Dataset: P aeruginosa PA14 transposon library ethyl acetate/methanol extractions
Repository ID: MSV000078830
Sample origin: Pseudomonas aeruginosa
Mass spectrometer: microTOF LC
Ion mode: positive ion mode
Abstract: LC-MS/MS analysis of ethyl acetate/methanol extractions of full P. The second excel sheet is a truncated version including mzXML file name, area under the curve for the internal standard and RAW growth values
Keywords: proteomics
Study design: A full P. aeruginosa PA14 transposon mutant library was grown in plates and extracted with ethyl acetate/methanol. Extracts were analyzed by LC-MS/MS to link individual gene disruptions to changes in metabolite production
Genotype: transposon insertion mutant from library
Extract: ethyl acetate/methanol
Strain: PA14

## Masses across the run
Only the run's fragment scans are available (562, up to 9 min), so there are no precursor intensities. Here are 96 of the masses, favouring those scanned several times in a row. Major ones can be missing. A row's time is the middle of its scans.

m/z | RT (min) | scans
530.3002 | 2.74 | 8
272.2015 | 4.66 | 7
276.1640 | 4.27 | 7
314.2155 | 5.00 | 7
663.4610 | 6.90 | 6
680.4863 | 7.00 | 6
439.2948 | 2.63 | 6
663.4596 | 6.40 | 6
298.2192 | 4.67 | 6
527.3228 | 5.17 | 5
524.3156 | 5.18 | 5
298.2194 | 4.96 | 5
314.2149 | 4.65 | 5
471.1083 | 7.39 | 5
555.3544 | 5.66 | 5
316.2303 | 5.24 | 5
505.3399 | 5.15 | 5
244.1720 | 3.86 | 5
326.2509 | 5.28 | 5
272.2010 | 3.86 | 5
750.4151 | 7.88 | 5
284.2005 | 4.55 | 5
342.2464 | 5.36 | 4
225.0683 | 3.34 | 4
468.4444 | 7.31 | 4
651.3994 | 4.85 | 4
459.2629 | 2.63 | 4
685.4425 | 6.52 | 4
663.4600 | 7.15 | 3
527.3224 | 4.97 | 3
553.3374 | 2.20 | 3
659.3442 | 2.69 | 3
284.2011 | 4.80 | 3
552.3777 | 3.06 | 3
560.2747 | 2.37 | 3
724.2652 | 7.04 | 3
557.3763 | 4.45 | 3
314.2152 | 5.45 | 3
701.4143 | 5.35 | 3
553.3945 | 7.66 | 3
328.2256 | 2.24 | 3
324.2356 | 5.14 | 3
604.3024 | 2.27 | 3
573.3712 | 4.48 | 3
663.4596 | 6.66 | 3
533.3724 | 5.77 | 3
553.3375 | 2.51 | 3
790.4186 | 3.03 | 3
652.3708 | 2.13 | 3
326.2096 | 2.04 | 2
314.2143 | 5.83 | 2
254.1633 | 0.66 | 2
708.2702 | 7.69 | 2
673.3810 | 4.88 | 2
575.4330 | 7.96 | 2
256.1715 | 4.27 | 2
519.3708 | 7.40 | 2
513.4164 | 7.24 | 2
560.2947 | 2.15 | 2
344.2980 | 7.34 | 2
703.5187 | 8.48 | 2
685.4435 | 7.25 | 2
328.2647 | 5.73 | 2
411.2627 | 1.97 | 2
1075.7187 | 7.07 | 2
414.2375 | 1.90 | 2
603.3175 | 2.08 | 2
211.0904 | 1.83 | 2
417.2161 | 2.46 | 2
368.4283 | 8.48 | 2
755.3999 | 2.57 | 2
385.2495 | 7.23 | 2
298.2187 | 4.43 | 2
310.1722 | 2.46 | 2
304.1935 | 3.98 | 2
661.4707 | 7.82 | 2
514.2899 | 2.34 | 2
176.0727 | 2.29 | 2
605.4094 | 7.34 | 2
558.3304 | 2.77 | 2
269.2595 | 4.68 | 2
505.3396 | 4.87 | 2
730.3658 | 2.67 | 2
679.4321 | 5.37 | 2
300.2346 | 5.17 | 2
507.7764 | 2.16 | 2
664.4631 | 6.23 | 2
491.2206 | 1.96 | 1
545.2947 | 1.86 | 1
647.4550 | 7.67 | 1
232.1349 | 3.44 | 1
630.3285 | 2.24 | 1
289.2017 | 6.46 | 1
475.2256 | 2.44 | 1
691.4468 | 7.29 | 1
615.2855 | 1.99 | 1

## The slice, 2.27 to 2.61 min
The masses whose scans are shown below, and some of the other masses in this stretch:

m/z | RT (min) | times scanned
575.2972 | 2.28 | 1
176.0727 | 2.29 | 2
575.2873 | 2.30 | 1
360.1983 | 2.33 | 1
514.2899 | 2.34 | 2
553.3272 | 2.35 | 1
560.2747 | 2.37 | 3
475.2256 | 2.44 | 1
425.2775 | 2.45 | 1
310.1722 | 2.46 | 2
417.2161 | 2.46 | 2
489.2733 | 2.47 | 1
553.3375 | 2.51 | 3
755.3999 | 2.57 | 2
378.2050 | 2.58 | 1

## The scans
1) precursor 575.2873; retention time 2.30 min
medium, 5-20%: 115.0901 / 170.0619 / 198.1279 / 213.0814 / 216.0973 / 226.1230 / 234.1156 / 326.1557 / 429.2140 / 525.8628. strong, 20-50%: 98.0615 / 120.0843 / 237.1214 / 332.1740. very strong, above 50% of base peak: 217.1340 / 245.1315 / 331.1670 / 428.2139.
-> Tentatively NC(=O)CCC(NC(=O)C1CCCN1C(=O)C1CCCN1C(=O)C(N)Cc1ccccc1)C(=O)NC(CO)C(=O)O or a related isomer (C27H38N6O8, [M+H]+). (p = 0.67). Likely class: Polypeptides. A better scan would help confirm this.
Peaks: 326.1557: C11H24N3O8+; 245.1315: C19H17+; 226.1230: C15H16NO+; 217.1340: C13H17N2O+; 216.0973: C8H14N3O4+; 213.0814: C4H13N4O6+; 198.1279: C14H16N+; 170.0619: C11H8NO+; 98.0615: C5H8NO+

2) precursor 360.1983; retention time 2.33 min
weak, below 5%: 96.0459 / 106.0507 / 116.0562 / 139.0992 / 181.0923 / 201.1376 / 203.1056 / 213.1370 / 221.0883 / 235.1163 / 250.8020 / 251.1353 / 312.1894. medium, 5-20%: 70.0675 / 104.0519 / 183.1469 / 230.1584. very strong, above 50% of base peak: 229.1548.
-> Best ion formula, uncertain: C16H30N3O4S+. A better scan would help confirm this. (p = 0.63).
Possible structures for C16H29N3O4S [M+H]+ (probability): Met-Pro-Ile, CCC(C)C(NC(=O)C1CCCN1C(=O)C(N)CCSC)C(=O)O: 21%; Met-Pro-Leu, CSCCC(N)C(=O)N1CCCC1C(=O)NC(CC(C)C)C(=O)O: 4%; CSCCC(N)C(=O)N1CCC(C(=O)NC(C(=O)O)C(C)C)CC1: 3%; something else: 72%
Peaks: 229.1548: C11H21N2O3+ loss of C5H9NOS; 104.0519: C4H10NS+

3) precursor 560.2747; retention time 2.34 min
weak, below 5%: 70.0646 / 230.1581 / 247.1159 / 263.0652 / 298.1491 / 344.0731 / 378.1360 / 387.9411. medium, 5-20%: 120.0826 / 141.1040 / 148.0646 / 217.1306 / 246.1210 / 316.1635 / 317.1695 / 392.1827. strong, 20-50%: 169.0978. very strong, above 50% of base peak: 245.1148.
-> Likely CC(N)C(=O)N1CCCC1C(=O)NC(Cc1ccccc1)C(=O)N1CCCC1C(=O)NC(CCC(=O)O)C(=O)O or a close isomer (C27H37N5O8, [M+H]+). (p = 0.75).
Peaks: 344.0731: C17H14NO7+; 217.1306: C8H17N4O3+; 169.0978: C8H13N2O2+; 141.1040: C7H13N2O+; 120.0826: C8H10N+; 70.0646: C4H8N+

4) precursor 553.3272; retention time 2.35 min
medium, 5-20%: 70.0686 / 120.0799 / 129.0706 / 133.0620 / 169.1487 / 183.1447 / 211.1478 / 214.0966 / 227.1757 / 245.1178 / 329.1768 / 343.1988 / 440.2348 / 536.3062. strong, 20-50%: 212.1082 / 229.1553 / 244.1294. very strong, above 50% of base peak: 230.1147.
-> Best ion formula, uncertain: C32H45N2O6+. (p = 0.56).
Possible structures for C32H44N2O6 [M+H]+ (probability): COc1ccc(C(=O)NC(CO)CC(C)C)c(N2CCC(COc3cccc(C(CC(=O)O)C4CC4)c3)CC2)c1: 22%; something else: 78%
Peaks: 536.3062: C32H42NO6+ loss of NH3; 329.1768: C20H25O4+; 245.1178: C15H17O3+; 229.1553: C11H21N2O3+; 227.1757: C12H23N2O2+; 212.1082: C14H14NO+; 211.1478: C16H19+; 133.0620: C4H9N2O3+; 129.0706: C10H9+; 120.0799: C8H10N+

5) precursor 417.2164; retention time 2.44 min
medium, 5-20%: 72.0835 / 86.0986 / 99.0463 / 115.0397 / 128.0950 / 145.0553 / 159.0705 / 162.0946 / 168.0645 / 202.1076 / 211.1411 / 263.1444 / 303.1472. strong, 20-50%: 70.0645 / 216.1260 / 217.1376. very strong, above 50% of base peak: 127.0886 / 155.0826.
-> Likely formula C21H28N4O5 ([M+H]+, ion C21H29N4O5+). (p = 0.90). Likely class: Polypeptides. A better scan would help confirm this.
Possible structures for C21H28N4O5 [M+H]+ (probability): NCC(=O)N1CCCC1C(=O)NC(Cc1ccccc1)C(=O)N1CCCC1C(=O)O (in silico): 12%; something else: 88%
Peaks: 263.1444: C19H19O+ loss of C2H10N4O4; 211.1411: C6H19N4O4+; 202.1076: C9H16NO4+; 168.0645: C8H10NO3+; 155.0826: C7H11N2O2+; 115.0397: C5H7O3+; 70.0645: C4H8N+

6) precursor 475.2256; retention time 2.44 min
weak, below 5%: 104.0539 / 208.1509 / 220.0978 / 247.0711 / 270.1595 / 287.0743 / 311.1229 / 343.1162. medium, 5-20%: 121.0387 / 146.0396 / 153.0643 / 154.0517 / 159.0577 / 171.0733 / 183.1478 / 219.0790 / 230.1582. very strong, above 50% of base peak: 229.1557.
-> Best ion formula, uncertain: C20H35N4O7S+. A better scan would help confirm this. (p = 0.72).
Peaks: 229.1557: C11H21N2O3+; 183.1478: C10H19N2O+; 159.0577: C6H11N2OS+; 153.0643: C7H9N2O2+; 121.0387: C6H5N2O+; 104.0539: C4H10NS+

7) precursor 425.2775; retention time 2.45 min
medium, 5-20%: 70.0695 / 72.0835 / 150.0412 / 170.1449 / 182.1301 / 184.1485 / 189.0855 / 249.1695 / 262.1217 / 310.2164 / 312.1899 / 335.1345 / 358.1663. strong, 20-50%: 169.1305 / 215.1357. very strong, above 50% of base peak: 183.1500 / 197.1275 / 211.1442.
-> Likely formula C21H36N4O5 ([M+H]+, ion C21H37N4O5+). A better scan would help confirm this. (p = 0.91).
Possible structures for C21H36N4O5 [M+H]+ (probability): CC(C)CC(N)C(=O)N1CCCC1C(=O)NC(C(=O)N1CCCC1C(=O)O)C(C)C (in silico): 13%; CCC(C)C(N)C(=O)N1CCCC1C(=O)NC(C(=O)N1CCCC1C(=O)O)C(C)C (in silico): 4%; something else: 83%
Peaks: 312.1899: C15H26N3O4+ loss of C6H11NO; 211.1442: C11H19N2O2+; 197.1275: C10H17N2O2+; 189.0855: C7H13N2O4+; 183.1500: C10H19N2O+; 150.0412: C4H8NO5+

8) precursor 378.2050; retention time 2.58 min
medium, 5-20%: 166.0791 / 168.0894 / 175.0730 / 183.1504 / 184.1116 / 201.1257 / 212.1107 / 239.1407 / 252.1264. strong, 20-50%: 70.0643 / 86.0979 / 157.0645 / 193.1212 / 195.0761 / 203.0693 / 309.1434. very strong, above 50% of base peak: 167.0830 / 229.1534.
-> Best ion formula, uncertain: C19H28N3O5+. A better scan would help confirm this. (p = 0.62).
Peaks: 309.1434: C15H21N2O5+ loss of C4H7N; 229.1534: C11H21N2O3+ loss of C8H7NO2; 203.0693: C12H11O3+ loss of C7H17N3O2; 195.0761: C9H11N2O3+ loss of C10H17NO2; 193.1212: C12H17O2+ loss of C7H11N3O3; 184.1116: C13H14N+ loss of C6H14N2O5; 183.1504: C10H19N2O+ loss of C9H9NO4; 175.0730: C6H11N2O4+; 167.0830: C8H11N2O2+; 157.0645: C11H9O+; 86.0979: C5H12N+; 70.0643: C4H8N+

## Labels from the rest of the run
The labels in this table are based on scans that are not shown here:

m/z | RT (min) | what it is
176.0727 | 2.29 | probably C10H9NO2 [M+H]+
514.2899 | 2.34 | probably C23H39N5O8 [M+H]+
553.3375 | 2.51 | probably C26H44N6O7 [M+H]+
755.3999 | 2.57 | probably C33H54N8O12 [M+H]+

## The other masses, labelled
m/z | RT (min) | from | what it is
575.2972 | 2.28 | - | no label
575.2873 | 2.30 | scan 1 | tentatively NC(=O)CCC(NC(=O)C1CCCN1C(=O)C1CCCN1C(=O)C(N)Cc1ccccc1)C(=O)NC(CO)C(=O)O or an isomer, C27H38N6O8 [M+H]+
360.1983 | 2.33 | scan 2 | tentatively C16H30N3O4S+
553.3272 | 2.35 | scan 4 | tentatively C32H45N2O6+
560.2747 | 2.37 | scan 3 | likely CC(N)C(=O)N1CCCC1C(=O)NC(Cc1ccccc1)C(=O)N1CCCC1C(=O)NC(CCC(=O)O)C(=O)O or an isomer, C27H37N5O8 [M+H]+
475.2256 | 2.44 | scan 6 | tentatively C20H35N4O7S+
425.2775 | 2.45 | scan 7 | probably C21H36N4O5 [M+H]+
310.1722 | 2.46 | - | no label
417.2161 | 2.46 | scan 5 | probably C21H28N4O5 [M+H]+
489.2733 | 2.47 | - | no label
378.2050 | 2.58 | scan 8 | tentatively C19H28N3O5+